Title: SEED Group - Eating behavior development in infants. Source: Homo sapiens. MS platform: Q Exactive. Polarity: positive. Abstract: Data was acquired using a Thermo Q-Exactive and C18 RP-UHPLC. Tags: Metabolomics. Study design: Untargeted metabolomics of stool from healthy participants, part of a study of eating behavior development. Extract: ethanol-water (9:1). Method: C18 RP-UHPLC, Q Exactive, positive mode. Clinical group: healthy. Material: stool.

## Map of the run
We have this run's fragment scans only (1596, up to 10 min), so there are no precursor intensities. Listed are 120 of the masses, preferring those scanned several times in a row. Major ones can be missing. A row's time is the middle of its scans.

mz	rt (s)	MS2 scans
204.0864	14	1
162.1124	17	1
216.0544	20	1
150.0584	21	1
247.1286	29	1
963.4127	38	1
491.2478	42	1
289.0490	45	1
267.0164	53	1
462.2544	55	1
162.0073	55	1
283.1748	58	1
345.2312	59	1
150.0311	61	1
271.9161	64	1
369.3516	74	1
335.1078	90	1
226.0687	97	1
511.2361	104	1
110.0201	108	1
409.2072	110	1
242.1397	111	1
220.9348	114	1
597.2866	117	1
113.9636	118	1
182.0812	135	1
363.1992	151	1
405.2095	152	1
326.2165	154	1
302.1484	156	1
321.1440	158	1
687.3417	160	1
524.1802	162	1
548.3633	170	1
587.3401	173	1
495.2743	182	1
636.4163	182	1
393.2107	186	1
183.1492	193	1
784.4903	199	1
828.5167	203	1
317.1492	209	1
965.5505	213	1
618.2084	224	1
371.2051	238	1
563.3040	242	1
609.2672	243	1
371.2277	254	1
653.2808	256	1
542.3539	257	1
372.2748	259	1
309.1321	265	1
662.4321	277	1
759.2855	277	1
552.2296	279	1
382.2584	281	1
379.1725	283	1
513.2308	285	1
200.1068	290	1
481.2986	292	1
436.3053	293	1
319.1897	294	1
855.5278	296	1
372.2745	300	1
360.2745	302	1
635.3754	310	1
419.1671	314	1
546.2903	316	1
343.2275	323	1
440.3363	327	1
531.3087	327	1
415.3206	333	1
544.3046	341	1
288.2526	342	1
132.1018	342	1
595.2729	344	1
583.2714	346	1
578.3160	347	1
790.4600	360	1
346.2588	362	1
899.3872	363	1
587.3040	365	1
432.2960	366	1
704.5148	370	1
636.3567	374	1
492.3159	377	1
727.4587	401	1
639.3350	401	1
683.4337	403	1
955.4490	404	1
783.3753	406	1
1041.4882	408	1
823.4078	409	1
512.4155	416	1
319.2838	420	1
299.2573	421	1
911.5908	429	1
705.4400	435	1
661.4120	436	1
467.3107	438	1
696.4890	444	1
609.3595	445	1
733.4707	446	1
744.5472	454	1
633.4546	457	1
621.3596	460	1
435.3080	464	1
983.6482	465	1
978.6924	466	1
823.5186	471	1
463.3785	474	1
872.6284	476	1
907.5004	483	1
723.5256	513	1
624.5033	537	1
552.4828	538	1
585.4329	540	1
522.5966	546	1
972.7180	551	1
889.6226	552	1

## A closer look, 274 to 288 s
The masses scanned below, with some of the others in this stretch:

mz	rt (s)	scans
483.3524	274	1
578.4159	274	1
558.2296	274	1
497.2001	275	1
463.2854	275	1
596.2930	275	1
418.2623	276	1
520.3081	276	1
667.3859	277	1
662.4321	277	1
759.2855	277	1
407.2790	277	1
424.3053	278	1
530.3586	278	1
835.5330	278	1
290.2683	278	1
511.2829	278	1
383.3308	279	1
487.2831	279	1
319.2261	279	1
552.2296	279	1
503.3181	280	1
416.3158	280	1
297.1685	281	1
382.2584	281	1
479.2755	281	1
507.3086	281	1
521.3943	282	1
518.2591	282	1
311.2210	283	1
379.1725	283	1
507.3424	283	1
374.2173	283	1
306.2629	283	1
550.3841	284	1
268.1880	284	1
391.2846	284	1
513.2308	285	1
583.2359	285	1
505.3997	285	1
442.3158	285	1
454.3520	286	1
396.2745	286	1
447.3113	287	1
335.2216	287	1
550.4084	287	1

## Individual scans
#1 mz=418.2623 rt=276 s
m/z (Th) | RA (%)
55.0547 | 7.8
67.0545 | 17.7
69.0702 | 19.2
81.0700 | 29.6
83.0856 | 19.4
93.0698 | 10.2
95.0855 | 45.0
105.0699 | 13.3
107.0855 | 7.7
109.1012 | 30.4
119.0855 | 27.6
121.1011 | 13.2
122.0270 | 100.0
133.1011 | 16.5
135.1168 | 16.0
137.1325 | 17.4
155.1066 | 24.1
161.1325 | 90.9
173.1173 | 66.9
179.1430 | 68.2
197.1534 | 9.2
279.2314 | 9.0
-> C21H40NO5S+; most likely C21H39NO5S as [M+H]+. No structure assigned. This scan alone may not settle the call. Confidence 0.86.

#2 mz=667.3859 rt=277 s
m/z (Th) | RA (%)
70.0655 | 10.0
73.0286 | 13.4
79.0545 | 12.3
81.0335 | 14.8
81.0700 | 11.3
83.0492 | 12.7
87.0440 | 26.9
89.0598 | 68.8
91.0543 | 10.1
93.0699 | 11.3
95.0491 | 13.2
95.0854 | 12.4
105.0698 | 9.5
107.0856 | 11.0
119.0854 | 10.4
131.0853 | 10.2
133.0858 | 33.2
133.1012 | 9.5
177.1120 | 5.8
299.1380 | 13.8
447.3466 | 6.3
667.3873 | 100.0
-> Small ions: 95.0491 C6H7O+, 89.0598 C4H9O2+, 87.0440 C4H7O2+, 81.0335 C5H5O+, 73.0286 C3H5O2+. Often a marker: 89.0598 (polyethylene glycol unit); isomers are possible.

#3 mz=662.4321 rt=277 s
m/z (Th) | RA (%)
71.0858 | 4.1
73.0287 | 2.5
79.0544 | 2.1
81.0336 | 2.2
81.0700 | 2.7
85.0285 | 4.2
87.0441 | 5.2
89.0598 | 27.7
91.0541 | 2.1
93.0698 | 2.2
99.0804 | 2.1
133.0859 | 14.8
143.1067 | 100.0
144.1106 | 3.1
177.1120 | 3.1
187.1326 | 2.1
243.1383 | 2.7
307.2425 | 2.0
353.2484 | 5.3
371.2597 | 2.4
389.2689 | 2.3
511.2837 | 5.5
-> Likely CCCCCC(=O)OCCOCCOCCOCCOCCOCCOCCOCCOCCOCCOCCOCCO (C30H60O14, [M+NH4]+). Confidence 0.72. Likely class: Fatty Acyls.
Candidates for C30H60O14 [M+NH4]+, with the chance of each:
  CCCCCC(=O)OCCOCCOCCOCCOCCOCCOCCOCCOCCOCCOCCOCCO, p=0.72
  none of these, p=0.28

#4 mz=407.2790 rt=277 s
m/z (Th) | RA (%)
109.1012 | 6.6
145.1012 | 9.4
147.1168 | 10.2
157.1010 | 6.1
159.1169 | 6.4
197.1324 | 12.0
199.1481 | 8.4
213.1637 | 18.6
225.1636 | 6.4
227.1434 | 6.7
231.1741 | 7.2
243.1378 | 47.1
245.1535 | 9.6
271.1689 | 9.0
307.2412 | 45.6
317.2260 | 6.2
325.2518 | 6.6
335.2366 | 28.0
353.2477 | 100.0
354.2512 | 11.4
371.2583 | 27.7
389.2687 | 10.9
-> 3-alpha-7-beta-12-keto, C24H38O5, [M+H]+, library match (level 2). SMILES OC(=O)CCC(C)C1CCC2C3C(O)CC4CC(O)CCC4(C)C3CC(=O)C12C

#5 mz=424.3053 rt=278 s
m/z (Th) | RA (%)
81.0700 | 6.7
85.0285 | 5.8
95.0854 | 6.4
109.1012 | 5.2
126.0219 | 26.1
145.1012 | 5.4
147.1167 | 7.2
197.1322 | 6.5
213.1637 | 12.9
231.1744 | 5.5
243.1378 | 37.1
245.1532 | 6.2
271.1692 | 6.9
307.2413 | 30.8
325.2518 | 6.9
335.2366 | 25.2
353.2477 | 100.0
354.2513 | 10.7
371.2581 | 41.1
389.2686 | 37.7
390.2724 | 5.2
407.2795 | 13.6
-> Comes out with scan 4, and together they fit one molecule, C24H38O5, as [M+H]+ there and [M+NH4]+ here. Mass differences fit NH3 to 407.2795, H2O + NH3 to 389.2686. Fragments: 407.2795 C24H39O5+, 389.2686 C24H37O4+, 371.2581 C24H35O3+, 353.2477 C24H33O2+, 335.2366 C24H31O+, 307.2413 C23H31+. Tentatively 3-alpha-7-beta-12-keto, CC(CCC(=O)O)C1CCC2C3C(O)CC4CC(O)CCC4(C)C3CC(=O)C12C (C24H38O5, [M+NH4]+). Confidence 0.56. Likely class: Steroids and steroid derivatives.
Candidates for C24H38O5 [M+NH4]+, with the chance of each:
  3-alpha-7-beta-12-keto, CC(CCC(=O)O)C1CCC2C3C(O)CC4CC(O)CCC4(C)C3CC(=O)C12C, p=0.56
  none of these, p=0.44

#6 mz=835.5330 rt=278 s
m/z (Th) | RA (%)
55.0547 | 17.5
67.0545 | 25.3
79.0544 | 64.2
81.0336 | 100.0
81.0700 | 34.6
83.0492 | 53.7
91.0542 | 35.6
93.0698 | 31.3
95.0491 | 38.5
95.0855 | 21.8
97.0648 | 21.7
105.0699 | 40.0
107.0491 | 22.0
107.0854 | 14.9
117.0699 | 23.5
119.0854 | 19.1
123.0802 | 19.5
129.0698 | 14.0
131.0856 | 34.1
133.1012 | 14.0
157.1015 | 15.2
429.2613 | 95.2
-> Elutes with scan 4, and the two masses fit one molecule, C24H38O5, as [M+H]+ there and [2M+Na]+ here. The ion is then C48H76NaO10+.

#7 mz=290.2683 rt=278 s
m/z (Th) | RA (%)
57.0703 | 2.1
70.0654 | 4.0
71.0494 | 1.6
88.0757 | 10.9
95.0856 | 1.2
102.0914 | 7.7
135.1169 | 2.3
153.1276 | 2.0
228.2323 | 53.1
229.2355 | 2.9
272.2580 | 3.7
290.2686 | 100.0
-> Assigned ions: 228.2323 C14H30NO+, 102.0914 C5H12NO+, 88.0757 C4H10NO+, 70.0654 C4H8N+. Likely 2-[decyl-[2-(2-hydroxyethoxy)ethyl]amino]ethanol, CCCCCCCCCCN(CCO)CCOCCO or a close isomer (C16H35NO3, [M+H]+). Confidence 0.73. Likely class: Organonitrogen compounds.

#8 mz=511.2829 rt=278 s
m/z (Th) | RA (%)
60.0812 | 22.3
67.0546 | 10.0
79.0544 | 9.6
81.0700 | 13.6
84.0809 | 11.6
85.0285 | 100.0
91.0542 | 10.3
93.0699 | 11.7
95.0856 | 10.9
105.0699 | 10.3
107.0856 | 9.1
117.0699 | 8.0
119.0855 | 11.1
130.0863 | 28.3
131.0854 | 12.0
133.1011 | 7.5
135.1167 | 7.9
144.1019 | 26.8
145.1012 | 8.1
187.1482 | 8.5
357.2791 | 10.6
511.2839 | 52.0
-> Candidate ion formulas, none certain: C26H43N2O6S+, score 0.67. Under C26H43N2O6S+: assigned ions: 144.1019 C7H14NO2+, 130.0863 C6H12NO2+, 85.0285 C4H5O2+, 60.0812 C3H10N+.

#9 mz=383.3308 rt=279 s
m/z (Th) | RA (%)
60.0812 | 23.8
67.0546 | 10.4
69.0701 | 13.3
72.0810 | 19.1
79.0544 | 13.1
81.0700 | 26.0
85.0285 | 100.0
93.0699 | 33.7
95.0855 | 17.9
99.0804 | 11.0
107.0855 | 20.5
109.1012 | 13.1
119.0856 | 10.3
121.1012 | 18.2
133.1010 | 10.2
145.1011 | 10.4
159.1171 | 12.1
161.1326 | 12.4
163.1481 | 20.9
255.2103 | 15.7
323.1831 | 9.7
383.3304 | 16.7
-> Fragments: 163.1481 C12H19+, 93.0699 C7H9+, 81.0700 C6H9+. Ion formula probably C27H43O+. Confidence 0.84.
Candidates, with the chance of each:
  7alpha,25-dihydroxycholesterol, CC(CCCC(C)(C)O)C1CCC2C3C(O)C=C4CC(O)CCC4(C)C3CCC12C as [M+H-2H2O]+, p=0.11
  alfacalcidol, C=C1C(=CC=C2CCCC3(C)C2CCC3C(C)CCCC(C)C)CC(O)CC1O as [M+H-H2O]+, p=0.07
  cholest-5-ene-3beta,7alpha,26-triol, CC(CO)CCCC(C)C1CCC2C3C(O)C=C4CC(O)CCC4(C)C3CCC12C as [M+H-2H2O]+, p=0.06
  zymosterone, CC(C)=CCCC(C)C1CCC2C3=C(CCC21C)C1(C)CCC(=O)CC1CC3 as [M+H]+, p=0.04
  none of these, p=0.72

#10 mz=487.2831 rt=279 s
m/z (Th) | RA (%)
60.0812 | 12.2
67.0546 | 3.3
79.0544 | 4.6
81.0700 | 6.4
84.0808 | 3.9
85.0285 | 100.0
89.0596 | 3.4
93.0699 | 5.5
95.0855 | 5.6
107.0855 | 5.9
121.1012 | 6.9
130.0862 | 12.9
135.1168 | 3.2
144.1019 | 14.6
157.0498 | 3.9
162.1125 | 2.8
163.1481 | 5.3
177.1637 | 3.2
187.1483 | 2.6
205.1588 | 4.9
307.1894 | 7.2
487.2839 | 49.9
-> Small ions: 144.1019 C7H14NO2+, 130.0862 C6H12NO2+, 121.1012 C9H13+, 85.0285 C4H5O2+, 60.0812 C3H10N+. Often a marker: 85.0285 (the acylcarnitine marker); isomers are possible. Candidate ion formulas, none certain: C24H43N2O6S+, score 0.64.

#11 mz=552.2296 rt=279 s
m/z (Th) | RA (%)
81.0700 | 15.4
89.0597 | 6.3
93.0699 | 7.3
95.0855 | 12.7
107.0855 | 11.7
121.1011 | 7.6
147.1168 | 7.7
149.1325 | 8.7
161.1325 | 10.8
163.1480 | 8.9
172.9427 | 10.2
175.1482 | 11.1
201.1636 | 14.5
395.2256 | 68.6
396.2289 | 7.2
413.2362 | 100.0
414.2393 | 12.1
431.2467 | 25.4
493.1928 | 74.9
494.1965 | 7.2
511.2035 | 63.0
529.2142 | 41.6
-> Small ions: 163.1480 C12H19+, 161.1325 C12H17+, 107.0855 C8H11+, 95.0855 C7H11+, 81.0700 C6H9+.

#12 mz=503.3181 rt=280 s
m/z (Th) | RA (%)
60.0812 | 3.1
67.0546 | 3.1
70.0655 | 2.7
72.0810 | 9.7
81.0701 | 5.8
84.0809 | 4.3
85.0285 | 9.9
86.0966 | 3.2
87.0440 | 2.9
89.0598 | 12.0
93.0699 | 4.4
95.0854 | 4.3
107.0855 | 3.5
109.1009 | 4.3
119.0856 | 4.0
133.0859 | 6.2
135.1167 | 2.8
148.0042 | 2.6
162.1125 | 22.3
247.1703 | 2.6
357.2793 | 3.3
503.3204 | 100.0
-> Small ions: 162.1125 C7H16NO3+, 89.0598 C4H9O2+, 85.0285 C4H5O2+, 81.0701 C6H9+, 72.0810 C4H10N+. Often a marker: 89.0598 (polyethylene glycol unit), 85.0285 (the acylcarnitine marker); isomers are possible.

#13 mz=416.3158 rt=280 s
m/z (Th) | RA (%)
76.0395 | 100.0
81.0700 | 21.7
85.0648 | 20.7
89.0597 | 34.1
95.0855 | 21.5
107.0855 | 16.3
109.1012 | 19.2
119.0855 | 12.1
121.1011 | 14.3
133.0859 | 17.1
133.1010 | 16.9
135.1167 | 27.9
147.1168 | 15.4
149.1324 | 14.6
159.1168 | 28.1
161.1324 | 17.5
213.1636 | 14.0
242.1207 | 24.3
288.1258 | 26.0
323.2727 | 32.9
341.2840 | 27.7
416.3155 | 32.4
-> Mass differences fit C2H5NO2 to 341.2840. Peaks explained: 323.2727 C24H35+, 159.1168 C12H15+, 135.1167 C10H15+, 76.0395 C2H6NO2+. Tentatively Glycolithocholic acid, CC(CCC(=O)NCC(=O)O)C1CCC2C3CCC4CC(O)CCC4(C)C3CCC12C (C26H43NO4, [M+H-H2O]+). Confidence 0.61.
Candidates for C26H43NO4 [M+H-H2O]+, with the chance of each:
  Glycolithocholic acid, CC(CCC(=O)NCC(=O)O)C1CCC2C3CCC4CC(O)CCC4(C)C3CCC12C, p=0.61
  none of these, p=0.39

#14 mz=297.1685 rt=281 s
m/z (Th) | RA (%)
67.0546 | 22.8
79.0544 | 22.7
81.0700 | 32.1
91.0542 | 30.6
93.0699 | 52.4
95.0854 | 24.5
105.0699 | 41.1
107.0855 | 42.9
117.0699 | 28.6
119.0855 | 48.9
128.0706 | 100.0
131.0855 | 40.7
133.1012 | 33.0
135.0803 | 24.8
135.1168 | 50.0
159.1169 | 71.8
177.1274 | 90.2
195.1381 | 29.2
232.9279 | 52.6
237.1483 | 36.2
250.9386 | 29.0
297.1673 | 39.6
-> Mass differences fit C2H4O2 to 237.1483, C6H10O5 to 135.1168. Ion formula probably C16H25O5+. This spectrum alone may not be enough to confirm it. Confidence 0.60.

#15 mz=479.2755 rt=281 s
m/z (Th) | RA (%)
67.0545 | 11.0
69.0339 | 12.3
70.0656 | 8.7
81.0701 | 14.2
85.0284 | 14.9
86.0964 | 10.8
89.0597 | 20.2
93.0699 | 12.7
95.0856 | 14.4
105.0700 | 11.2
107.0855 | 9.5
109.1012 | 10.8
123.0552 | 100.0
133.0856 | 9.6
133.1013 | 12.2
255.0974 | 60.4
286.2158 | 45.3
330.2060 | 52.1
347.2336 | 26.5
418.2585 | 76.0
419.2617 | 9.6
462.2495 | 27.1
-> Mass differences fit NH3 to 462.2495, C5H8O4 to 347.2336. Peaks explained: 462.2495 C25H36NO7+, 418.2585 C24H36NO5+, 330.2060 C20H28NO3+, 286.2158 C19H28NO+, 255.0974 C11H15N2O5+, 123.0552 C6H7N2O+. Ion formula probably C25H39N2O7+. Confidence 0.88.

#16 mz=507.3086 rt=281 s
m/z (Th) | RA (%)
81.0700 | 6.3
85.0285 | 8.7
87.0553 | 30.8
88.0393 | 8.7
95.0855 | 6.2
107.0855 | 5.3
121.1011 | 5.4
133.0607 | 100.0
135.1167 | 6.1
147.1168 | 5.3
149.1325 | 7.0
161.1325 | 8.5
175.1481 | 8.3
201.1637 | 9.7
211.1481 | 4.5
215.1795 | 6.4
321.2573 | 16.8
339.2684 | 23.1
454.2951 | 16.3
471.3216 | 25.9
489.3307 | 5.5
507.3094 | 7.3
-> Small ions: 161.1325 C12H17+, 149.1325 C11H17+, 88.0393 C3H6NO2+, 87.0553 C3H7N2O+, 85.0285 C4H5O2+.

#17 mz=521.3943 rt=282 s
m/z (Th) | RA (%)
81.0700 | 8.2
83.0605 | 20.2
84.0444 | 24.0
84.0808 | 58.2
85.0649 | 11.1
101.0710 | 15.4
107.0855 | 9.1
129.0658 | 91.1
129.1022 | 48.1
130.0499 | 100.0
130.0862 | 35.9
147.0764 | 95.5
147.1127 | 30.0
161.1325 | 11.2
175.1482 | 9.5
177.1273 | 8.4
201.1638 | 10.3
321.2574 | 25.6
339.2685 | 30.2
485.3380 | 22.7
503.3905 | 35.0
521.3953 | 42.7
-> Assigned ions: 147.0764 C5H11N2O3+, 130.0499 C5H8NO3+, 129.0658 C5H9N2O2+. C30H53N2O5+; most likely C30H52N2O5 as [M+H]+. No structure assigned. Confidence 0.81.

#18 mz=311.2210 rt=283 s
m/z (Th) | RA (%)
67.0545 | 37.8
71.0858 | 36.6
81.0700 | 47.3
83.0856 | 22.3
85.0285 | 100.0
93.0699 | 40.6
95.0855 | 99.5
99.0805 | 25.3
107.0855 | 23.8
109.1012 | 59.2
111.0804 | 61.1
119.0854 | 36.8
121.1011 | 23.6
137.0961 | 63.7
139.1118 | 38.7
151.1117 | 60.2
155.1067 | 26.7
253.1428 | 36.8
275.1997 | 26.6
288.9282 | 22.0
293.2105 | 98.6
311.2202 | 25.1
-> Mass differences fit H2O to 293.2105, 2 H2O to 275.1997. Small ions: 151.1117 C10H15O+, 137.0961 C9H13O+, 111.0804 C7H11O+, 95.0855 C7H11+, 85.0285 C4H5O2+.

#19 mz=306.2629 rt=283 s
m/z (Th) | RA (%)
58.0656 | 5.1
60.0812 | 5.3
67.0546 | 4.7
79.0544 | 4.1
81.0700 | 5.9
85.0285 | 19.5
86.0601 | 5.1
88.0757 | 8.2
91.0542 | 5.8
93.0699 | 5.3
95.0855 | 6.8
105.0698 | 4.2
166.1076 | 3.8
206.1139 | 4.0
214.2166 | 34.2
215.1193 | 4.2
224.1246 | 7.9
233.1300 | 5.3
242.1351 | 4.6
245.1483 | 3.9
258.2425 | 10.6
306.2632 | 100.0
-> Ion formula probably C16H36NO4+. This scan alone may not settle the call. Confidence 0.84.
Candidates for C16H35NO4 [M+H]+, with the chance of each:
  3-[decyl(2,3-dihydroxypropyl)amino]propane-1,2-diol, CCCCCCCCCCN(CC(O)CO)CC(O)CO, p=0.06
  CCCCCCCCCC[N+]([O-])(CCO)CCOCCO (in silico), p=0.04
  none of these, p=0.90

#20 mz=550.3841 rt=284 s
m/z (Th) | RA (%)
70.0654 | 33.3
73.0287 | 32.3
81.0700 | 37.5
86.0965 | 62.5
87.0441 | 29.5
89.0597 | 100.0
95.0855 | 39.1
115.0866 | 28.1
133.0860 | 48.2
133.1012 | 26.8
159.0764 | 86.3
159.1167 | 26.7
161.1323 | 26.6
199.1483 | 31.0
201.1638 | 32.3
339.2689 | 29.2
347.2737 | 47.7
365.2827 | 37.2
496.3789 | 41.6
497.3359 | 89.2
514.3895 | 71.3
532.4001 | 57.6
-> Ion formula probably C30H52N3O6+. Confidence 0.56.

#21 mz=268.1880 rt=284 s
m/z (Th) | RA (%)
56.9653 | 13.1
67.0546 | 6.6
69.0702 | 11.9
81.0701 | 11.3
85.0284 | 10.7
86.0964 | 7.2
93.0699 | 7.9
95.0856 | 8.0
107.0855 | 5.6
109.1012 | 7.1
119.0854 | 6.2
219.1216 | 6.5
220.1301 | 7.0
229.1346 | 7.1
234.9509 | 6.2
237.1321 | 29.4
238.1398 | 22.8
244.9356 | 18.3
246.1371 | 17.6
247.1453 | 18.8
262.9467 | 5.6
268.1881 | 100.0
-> Composition C13H27NNaO3+; not identified further. This ion alone may not settle the call.

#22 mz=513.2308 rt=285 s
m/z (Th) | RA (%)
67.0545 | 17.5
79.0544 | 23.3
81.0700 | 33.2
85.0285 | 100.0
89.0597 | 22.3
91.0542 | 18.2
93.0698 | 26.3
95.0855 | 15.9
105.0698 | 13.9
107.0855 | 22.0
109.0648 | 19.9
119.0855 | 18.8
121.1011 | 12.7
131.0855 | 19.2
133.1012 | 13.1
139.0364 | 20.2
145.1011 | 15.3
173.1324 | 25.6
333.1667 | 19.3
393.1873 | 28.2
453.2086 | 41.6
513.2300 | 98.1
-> Mass differences fit C2H4O2 to 453.2086, C6H12O6 to 333.1667. Ion formula probably C23H38NaO11+. This ion alone may not settle the call. Confidence 0.61.

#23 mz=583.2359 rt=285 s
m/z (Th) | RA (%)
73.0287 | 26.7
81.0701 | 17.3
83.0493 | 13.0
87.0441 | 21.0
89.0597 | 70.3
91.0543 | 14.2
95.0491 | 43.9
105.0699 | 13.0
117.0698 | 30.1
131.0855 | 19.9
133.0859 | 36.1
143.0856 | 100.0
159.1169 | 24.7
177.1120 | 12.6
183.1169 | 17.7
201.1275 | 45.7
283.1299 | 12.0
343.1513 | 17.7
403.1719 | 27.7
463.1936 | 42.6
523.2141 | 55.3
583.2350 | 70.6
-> Mass differences fit C2H4O2 to 523.2141, C6H12O6 to 403.1719. Ion formula probably C26H40NaO13+. Confidence 0.74.

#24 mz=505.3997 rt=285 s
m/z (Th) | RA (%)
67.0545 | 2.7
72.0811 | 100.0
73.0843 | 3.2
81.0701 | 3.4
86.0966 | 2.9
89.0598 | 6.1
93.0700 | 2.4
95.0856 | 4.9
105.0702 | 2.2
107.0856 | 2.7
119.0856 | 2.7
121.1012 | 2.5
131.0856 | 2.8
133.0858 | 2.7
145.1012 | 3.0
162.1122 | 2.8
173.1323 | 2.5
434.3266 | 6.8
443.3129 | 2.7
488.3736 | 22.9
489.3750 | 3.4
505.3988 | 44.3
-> Assigned ions: 488.3736 C30H50NO4+, 434.3266 C26H44NO4+, 72.0811 C4H10N+. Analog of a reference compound (CC(CCC(=O)O)C1CCC2C3C(O)CC4CC(NCCCCN)CCC4(C)C3CCC12C); mass difference +42.0106, +C2H2O. That gives C30H52N2O4 ([M+H]+). The formula is firmer than the structure.

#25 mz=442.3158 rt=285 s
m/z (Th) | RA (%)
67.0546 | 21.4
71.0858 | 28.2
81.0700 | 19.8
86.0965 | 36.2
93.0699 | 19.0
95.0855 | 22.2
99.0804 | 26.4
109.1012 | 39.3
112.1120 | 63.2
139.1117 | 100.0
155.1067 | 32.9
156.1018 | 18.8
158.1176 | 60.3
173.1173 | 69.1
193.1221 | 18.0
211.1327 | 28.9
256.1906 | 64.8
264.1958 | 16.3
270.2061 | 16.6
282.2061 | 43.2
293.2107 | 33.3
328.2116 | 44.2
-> Composition C24H44NO6+; not identified further. Confidence 0.95. Likely class: Carboxylic acids and derivatives.

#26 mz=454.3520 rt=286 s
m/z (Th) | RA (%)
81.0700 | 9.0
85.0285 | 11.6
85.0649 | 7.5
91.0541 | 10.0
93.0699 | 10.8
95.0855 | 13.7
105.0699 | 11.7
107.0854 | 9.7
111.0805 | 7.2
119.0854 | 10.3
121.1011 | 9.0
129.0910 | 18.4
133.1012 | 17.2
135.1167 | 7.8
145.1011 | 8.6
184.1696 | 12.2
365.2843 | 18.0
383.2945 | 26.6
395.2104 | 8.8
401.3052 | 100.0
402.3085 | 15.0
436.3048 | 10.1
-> Composition C26H48NO5+; not identified further. Confidence 1.00.

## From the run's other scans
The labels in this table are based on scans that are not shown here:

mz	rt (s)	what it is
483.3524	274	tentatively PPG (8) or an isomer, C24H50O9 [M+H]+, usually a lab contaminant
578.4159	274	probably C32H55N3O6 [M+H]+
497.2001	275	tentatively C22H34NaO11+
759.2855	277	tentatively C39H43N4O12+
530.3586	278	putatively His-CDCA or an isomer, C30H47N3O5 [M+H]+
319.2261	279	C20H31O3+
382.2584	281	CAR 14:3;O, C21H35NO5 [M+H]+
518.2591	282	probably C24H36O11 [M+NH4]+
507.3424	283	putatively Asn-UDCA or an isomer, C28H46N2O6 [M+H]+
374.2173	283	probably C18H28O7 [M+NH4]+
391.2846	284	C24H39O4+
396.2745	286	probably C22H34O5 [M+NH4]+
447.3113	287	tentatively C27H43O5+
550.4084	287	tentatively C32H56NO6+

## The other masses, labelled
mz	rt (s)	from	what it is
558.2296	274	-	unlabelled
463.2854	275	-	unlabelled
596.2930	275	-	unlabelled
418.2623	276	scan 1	probably C21H39NO5S [M+H]+
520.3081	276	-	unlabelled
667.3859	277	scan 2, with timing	probably [M+Na]+ of the molecule that gives 662.4321 (C30H60O14), usually a lab contaminant
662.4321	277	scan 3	likely CCCCCC(=O)OCCOCCOCCOCCOCCOCCOCCOCCOCCOCCOCCOCCO, C30H60O14 [M+NH4]+, usually a lab contaminant
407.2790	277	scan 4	putatively 3-alpha-7-beta-12-keto, C24H38O5 [M+H]+
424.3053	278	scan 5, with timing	probably [M+NH4]+ of the molecule that gives 407.2790 (putatively 3-alpha-7-beta-12-keto)
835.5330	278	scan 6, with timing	probably [2M+Na]+ of the molecule that gives 407.2790 (putatively 3-alpha-7-beta-12-keto)
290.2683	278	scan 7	likely 2-[decyl-[2-(2-hydroxyethoxy)ethyl]amino]ethanol or an isomer, C16H35NO3 [M+H]+, usually a lab contaminant
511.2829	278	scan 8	unlabelled
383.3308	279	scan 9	tentatively C27H43O+
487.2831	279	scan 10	unlabelled
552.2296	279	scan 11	unlabelled
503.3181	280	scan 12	unlabelled
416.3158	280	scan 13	tentatively Glycolithocholic acid, C26H43NO4 [M+H-H2O]+
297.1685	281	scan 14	tentatively C16H25O5+
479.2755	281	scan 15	tentatively C25H39N2O7+
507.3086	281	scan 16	unlabelled
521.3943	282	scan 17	probably C30H52N2O5 [M+H]+
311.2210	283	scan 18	unlabelled
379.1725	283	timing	probably [M+Na]+ of the molecule that gives 374.2173 (C18H28O7)
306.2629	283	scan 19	tentatively C16H36NO4+
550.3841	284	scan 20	tentatively C30H52N3O6+
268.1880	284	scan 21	probably C13H27NNaO3+
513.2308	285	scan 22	tentatively C23H38NaO11+
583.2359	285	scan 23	tentatively C26H40NaO13+
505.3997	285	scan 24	probably C30H52N2O4 [M+H]+
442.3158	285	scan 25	C24H44NO6+
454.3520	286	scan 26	C26H48NO5+
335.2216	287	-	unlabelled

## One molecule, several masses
- At 277 s, 2 masses probably come from one molecule, likely CCCCCC(=O)OCCOCCOCCOCCOCCOCCOCCOCCOCCOCCOCCOCCO (C30H60O14), usually a lab contaminant: 662.4321 [M+NH4]+ and 667.3859 [M+Na]+.
- At 277 s, 3 masses probably come from one molecule, putatively 3-alpha-7-beta-12-keto (C24H38O5): 407.2790 [M+H]+, 424.3053 [M+NH4]+ and 835.5330 [2M+Na]+.
- At 283 s, 2 masses probably come from one molecule, C18H28O7: 374.2173 [M+NH4]+ and 379.1725 [M+Na]+.